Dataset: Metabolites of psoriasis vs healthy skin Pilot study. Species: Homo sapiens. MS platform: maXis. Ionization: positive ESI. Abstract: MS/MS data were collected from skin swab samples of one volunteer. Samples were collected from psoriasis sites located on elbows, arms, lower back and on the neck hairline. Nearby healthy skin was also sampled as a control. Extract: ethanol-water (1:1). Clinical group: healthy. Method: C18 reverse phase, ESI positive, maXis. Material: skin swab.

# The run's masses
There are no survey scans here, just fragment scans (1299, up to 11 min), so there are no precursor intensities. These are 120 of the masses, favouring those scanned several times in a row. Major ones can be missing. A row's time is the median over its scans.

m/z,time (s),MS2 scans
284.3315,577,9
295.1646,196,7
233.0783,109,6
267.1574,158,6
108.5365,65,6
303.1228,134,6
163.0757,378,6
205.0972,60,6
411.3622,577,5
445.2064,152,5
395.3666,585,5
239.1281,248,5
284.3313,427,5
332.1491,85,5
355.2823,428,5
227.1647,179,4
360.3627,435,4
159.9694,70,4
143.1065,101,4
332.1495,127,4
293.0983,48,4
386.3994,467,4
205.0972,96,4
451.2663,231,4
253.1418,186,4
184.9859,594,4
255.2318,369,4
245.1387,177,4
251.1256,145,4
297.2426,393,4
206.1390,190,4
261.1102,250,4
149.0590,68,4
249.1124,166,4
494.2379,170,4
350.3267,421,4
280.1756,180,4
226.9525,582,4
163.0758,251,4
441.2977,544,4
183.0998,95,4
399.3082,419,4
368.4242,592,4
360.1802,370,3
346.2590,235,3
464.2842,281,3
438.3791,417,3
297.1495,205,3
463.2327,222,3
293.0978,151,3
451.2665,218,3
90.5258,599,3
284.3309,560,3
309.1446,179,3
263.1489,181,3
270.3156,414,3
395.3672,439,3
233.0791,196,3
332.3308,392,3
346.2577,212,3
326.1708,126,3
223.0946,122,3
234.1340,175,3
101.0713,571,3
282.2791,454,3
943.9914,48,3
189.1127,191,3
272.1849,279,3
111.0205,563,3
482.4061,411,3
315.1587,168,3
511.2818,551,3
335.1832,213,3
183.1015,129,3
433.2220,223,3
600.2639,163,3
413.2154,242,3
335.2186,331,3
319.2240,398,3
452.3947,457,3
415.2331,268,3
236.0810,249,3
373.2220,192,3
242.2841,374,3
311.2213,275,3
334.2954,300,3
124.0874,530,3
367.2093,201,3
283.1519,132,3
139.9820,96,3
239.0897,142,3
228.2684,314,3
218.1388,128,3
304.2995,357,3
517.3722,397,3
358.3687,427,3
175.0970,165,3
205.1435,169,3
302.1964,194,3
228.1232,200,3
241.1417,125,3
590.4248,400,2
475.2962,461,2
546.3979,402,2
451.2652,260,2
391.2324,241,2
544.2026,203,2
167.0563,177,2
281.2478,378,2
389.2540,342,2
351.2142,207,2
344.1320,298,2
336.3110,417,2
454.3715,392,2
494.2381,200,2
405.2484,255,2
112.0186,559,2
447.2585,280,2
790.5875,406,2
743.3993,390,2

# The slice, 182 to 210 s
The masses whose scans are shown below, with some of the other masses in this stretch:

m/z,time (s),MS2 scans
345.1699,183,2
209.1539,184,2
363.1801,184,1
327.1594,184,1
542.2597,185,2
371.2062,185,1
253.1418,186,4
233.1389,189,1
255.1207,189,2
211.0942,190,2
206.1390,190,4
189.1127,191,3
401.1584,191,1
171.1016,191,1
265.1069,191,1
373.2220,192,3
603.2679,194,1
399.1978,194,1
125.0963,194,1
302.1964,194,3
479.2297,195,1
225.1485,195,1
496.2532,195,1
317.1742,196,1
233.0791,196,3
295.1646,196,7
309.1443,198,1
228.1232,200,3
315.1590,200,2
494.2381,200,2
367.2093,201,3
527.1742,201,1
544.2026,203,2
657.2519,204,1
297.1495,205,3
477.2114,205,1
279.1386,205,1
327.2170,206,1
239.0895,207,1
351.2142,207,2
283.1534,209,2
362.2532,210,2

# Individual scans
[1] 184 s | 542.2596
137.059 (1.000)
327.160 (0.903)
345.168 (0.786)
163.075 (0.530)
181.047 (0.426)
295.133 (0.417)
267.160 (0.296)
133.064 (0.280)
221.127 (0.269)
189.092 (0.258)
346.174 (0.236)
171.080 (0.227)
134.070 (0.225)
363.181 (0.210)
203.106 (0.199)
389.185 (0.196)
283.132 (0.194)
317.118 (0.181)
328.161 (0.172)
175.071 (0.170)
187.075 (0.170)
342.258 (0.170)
The ion is C26H40NO11+.
Peak formulas, by exact mass: 133.064 C9H9O+; 137.059 C8H9O2+; 163.075 C10H11O2+; 171.080 C12H11O+; 187.075 C12H11O2+; 203.106 C13H15O2+; 267.160 C15H23O4+; 283.132 C18H19O3+; 295.133 C19H19O3+; 345.168 C20H25O5+; 363.181 C20H27O6+; 389.185 C21H27NO6+•

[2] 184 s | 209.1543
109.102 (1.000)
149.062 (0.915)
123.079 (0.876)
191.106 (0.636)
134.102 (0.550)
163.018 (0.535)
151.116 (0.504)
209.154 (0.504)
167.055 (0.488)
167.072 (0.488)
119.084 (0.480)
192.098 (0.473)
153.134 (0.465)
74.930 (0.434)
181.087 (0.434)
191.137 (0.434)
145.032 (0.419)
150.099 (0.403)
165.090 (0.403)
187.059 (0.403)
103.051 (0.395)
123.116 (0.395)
Tentative composition C13H21O2+. Some main peaks are unassigned, so the spectrum may be mixed.

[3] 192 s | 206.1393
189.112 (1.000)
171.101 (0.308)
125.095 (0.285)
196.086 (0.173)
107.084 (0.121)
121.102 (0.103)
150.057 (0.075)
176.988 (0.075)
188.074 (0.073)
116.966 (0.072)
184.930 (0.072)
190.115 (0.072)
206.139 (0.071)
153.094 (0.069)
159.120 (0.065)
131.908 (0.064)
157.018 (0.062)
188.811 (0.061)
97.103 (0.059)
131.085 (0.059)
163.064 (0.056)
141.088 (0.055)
The ion is C9H20NO4+.
Peak formulas, by exact mass: 125.095 C8H13O+; 171.101 C9H15O3+ (H2O + NH3 lost); 189.112 C9H17O4+ (NH3 lost); 206.139 C9H20NO4+ precursor

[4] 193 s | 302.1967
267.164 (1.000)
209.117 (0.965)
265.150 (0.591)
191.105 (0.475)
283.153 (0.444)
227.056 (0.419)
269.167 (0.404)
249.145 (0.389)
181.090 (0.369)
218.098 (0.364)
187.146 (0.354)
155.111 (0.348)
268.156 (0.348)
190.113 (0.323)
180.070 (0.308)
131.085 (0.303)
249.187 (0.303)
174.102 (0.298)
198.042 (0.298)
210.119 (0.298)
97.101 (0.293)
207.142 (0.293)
Tentative composition C15H28NO5+. Some main peaks are unassigned, so the spectrum may be mixed.

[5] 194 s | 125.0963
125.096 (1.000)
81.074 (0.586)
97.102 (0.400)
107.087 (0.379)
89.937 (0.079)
The ion is C8H13O+. This scan alone may not settle the call.

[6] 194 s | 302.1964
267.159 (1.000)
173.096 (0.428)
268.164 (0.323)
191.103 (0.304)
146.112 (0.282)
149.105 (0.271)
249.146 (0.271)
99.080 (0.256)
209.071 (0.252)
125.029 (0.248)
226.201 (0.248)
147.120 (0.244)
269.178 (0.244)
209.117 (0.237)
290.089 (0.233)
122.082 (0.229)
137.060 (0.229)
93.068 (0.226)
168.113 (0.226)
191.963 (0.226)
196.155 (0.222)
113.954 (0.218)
Tentative composition C15H28NO5+.

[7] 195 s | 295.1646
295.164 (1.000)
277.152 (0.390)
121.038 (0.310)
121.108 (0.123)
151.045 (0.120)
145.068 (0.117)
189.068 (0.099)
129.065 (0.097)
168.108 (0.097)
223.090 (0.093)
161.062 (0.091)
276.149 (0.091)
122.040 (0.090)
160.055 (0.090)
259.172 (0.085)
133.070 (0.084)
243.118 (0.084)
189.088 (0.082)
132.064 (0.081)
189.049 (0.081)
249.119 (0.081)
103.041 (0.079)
Unknown.

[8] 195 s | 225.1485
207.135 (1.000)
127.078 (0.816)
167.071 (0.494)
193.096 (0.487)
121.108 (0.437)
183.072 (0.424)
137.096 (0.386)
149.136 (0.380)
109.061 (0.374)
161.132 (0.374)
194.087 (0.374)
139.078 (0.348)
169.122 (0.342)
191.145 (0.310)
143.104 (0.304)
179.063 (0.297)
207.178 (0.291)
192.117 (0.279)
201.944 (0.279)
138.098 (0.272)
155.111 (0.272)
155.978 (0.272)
Precursor loses CH2O2 + H2O to 161.132. Low-mass fragments fit 169.122 C10H17O2+, 167.071 C9H11O3+, 161.132 C12H17+, 137.096 C9H13O+.

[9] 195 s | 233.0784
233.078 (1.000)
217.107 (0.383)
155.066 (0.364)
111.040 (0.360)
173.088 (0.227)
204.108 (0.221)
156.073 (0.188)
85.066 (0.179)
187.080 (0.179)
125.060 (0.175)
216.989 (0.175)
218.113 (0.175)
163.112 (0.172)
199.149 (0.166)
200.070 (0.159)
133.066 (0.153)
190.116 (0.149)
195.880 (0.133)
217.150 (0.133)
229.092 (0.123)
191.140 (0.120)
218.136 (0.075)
Tentative composition C11H14NaO4+. This ion alone may not settle the call. Some main peaks are unassigned, so the spectrum may be mixed.

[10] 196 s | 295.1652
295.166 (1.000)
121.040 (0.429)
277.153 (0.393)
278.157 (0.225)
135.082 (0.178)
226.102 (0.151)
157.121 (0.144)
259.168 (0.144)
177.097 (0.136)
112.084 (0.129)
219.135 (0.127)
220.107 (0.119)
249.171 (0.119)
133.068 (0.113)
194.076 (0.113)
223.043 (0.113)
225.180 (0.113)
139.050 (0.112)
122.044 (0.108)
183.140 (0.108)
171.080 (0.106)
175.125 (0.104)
Tentative composition C15H23N2O4+.

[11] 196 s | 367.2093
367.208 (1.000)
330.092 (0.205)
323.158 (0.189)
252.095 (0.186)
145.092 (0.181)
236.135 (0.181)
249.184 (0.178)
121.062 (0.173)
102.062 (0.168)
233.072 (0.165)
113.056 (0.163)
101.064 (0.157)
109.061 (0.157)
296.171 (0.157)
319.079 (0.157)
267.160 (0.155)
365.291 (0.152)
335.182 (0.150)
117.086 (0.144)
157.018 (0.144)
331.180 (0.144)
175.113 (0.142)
Tentative composition C18H32NaO6+. This ion alone may not settle the call. Some main peaks are unassigned, so the spectrum may be mixed.

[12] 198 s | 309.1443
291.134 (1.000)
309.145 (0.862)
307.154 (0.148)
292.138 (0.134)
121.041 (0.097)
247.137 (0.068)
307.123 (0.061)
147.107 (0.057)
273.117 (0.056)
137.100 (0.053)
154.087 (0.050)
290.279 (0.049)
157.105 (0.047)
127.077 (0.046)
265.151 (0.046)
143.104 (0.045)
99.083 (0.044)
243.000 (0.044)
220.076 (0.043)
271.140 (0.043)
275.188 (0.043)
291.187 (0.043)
Tentative composition C15H21N2O5+. This scan alone may not settle the call.
Peak formulas, by exact mass: 220.076 C15H10NO+; 291.134 C15H19N2O4+ (H2O lost); 309.145 C15H21N2O5+ precursor

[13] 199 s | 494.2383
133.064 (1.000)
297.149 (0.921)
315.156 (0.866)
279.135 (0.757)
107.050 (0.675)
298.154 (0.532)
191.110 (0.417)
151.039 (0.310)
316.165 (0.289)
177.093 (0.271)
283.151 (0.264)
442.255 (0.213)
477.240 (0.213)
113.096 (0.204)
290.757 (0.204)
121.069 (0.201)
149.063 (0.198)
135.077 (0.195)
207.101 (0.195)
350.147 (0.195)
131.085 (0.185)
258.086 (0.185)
[M+NH4]+ of C25H32O9; a weak lead is O=C(CCc1ccc(O)cc1)CC(CCc1ccc(O)cc1)OC1OC(CO)C(O)C(O)C1O or something close to it.

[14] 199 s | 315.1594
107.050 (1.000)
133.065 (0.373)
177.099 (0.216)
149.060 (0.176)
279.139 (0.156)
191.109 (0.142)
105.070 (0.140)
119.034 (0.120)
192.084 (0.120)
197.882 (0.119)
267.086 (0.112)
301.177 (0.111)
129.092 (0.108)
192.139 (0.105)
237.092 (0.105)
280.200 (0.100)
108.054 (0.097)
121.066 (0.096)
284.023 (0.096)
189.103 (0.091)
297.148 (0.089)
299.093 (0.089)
Likely formula C19H22O4 ([M+H]+, ion C19H23O4+).
Ranked candidates for C19H22O4 [M+H]+: Platyphyllonol, O=C(CCc1ccc(O)cc1)CC(O)CCc1ccc(O)cc1: 19%; other: 81%
Peak formulas, by exact mass: 105.070 C8H9+; 107.050 C7H7O+; 119.034 C4H7O4+; 121.066 C8H9O+; 129.092 C7H13O2+; 133.065 C9H9O+; 149.060 C9H9O2+; 237.092 C16H13O2+; 279.139 C19H19O2+ (2 H2O lost); 297.148 C19H21O3+ (H2O lost)

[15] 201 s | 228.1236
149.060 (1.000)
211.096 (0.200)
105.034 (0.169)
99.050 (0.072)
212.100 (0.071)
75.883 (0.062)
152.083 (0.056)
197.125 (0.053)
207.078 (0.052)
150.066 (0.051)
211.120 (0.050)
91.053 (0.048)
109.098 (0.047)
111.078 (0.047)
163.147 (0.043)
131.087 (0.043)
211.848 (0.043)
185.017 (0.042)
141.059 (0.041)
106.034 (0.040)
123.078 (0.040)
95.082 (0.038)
[M+NH4]+ of C11H14O4, probably 2-(2-Hydroxyethoxy)ethyl benzoate, O=C(OCCOCCO)c1ccccc1. Likely class: Benzene and substituted derivatives. This scan alone may not settle the call.
Ranked candidates for C11H14O4 [M+NH4]+: 2-(2-Hydroxyethoxy)ethyl benzoate, O=C(OCCOCCO)c1ccccc1: 71%; other: 29%
Peak formulas, by exact mass: 105.034 C7H5O+ benzoyl; 149.060 C9H9O2+ (piece *CCOC(=O)c1ccccc1); 211.096 C11H15O4+ (NH3 lost)

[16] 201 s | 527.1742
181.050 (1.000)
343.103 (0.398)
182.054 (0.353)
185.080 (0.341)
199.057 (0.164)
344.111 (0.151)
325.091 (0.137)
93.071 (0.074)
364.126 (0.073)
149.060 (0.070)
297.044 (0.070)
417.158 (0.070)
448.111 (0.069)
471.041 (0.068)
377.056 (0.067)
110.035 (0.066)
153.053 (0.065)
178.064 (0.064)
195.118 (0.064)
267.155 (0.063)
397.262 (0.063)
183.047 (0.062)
Tentative composition C22H32NaO13+.
Peak formulas, by exact mass: 149.060 C9H9O2+; 153.053 C6H10NaO3+; 181.050 C9H9O4+; 185.080 C9H13O4+; 199.057 C7H12NaO5+; 297.044 C9H13O11+; 325.091 C15H17O8+; 343.103 C15H19O9+; 344.111 C15H20O9+•

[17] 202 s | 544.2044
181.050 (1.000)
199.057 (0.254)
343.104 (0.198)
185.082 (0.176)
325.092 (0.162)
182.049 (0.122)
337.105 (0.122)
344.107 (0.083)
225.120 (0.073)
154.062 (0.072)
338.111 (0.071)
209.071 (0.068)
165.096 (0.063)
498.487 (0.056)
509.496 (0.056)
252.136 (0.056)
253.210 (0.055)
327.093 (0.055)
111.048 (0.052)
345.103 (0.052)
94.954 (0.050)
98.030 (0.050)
Likely formula C24H30O13 ([M+NH4]+, ion C24H34NO13+). This scan alone may not settle the call.
Ranked candidates for C24H30O13 [M+NH4]+: COc1cc(C(=O)OCC2OC(Oc3cc(OC)c(OC)c(OC)c3)C(O)C(O)C2O)cc(OC)c1O: 15%; other: 85%
Peak formulas, by exact mass: 181.050 C9H9O4+; 185.082 C9H13O4+; 325.092 C15H17O8+; 327.093 C11H19O11+; 345.103 C11H21O12+

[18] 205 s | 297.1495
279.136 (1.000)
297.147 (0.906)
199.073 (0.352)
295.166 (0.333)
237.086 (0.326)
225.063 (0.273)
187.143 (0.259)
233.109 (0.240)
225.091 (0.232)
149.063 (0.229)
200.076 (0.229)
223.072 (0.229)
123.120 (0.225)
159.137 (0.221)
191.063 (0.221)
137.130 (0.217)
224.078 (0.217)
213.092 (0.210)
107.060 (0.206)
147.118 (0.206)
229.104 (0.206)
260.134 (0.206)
Tentative composition C19H21O3+. May be an in-source fragment. Some main peaks are unassigned, so the spectrum may be mixed.

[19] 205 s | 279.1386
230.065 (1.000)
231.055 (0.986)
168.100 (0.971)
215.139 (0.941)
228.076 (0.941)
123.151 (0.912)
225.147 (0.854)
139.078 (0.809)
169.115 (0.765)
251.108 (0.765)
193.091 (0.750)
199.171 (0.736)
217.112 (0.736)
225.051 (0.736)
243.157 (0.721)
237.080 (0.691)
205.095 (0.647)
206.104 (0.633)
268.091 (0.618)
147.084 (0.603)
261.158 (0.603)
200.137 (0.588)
Tentative composition C19H19O2+. May be an in-source fragment. Some main peaks are unassigned, so the spectrum may be mixed.

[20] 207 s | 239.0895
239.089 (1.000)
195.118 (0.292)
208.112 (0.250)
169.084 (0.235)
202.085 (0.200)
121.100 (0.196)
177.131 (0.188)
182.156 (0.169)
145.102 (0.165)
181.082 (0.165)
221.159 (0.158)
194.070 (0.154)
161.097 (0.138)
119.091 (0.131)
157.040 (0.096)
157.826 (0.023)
Tentative composition C10H16NaO5+. This ion alone may not settle the call.

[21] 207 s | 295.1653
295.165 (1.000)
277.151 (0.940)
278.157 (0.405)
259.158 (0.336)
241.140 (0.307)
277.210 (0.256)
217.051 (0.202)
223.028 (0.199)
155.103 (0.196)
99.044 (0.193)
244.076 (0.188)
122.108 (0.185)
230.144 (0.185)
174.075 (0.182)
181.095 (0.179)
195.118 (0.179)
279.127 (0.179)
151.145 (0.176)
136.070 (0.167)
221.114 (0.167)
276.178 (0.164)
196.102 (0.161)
Low-mass fragments fit 99.044 C5H7O2+.

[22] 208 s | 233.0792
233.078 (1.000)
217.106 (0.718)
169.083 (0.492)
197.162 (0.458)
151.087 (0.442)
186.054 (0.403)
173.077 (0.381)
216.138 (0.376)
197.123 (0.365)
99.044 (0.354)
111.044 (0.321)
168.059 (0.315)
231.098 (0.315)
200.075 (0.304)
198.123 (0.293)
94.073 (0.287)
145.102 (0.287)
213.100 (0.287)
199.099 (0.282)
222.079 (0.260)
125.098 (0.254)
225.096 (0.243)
Appears at about the same time as scan 15, and together they fit one molecule, C11H14O4, as [M+NH4]+ there and [M+Na]+ here. So this ion is probably C11H14NaO4+.

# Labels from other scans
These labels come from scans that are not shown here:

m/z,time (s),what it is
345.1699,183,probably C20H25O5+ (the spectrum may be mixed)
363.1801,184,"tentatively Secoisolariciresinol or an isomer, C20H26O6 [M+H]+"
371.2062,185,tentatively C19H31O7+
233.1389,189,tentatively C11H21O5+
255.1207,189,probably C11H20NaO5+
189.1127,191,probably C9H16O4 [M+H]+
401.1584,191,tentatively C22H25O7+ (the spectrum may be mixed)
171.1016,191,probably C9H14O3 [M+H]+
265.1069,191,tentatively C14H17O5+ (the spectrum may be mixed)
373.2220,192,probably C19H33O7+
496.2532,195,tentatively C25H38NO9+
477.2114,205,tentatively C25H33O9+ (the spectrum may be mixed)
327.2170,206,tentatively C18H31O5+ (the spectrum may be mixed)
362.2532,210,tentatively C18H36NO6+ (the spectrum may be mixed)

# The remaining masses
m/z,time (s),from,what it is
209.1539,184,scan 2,tentatively C13H21O2+ (the spectrum may be mixed)
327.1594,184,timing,probably [M+H-2H2O]+ of the molecule that gives 363.1801 (tentatively Secoisolariciresinol or an isomer)
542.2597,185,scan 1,C26H40NO11+
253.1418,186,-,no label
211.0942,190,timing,probably [M+Na]+ of the molecule that gives 189.1127 (C9H16O4)
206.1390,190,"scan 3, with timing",probably [M+NH4]+ of the molecule that gives 189.1127 (C9H16O4)
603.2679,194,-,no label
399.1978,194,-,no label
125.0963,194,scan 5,probably C8H13O+
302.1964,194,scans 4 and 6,tentatively C15H28NO5+ (the spectrum may be mixed)
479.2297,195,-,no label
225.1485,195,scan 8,no label
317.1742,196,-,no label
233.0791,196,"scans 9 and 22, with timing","probably [M+Na]+ of the molecule that gives 228.1232 (likely 2-(2-Hydroxyethoxy)ethyl benzoate), usually a lab contaminant"
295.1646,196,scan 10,tentatively C15H23N2O4+
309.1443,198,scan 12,tentatively C15H21N2O5+
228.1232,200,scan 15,"likely 2-(2-Hydroxyethoxy)ethyl benzoate, C11H14O4 [M+NH4]+, usually a lab contaminant"
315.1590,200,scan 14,probably C19H22O4 [M+H]+
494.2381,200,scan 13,"tentatively O=C(CCc1ccc(O)cc1)CC(CCc1ccc(O)cc1)OC1OC(CO)C(O)C(O)C1O or an isomer, C25H32O9 [M+NH4]+"
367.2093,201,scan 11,tentatively C18H32NaO6+ (the spectrum may be mixed)
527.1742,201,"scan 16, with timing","tentatively C22H32NaO13+, though it may just be [M+H]+ of the molecule that gives 544.2026 (C24H30O13)"
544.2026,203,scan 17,probably C24H30O13 [M+NH4]+
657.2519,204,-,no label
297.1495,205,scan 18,tentatively C19H21O3+ (the spectrum may be mixed)
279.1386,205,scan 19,tentatively C19H19O2+ (the spectrum may be mixed)
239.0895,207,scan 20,tentatively C10H16NaO5+
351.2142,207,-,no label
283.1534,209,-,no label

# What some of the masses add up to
- At 184 s, 2 masses probably come from one molecule, tentatively Secoisolariciresinol or an isomer (C20H26O6): 363.1801 [M+H]+ and 327.1594 [M+H-2H2O]+.
- At 191 s, 3 masses probably come from one molecule, C9H16O4: 189.1127 [M+H]+, 211.0942 [M+Na]+ and 206.1390 [M+NH4]+.
- At 200 s, 2 masses probably come from one molecule, likely 2-(2-Hydroxyethoxy)ethyl benzoate (C11H14O4), usually a lab contaminant: 228.1232 [M+NH4]+ and 233.0791 [M+Na]+.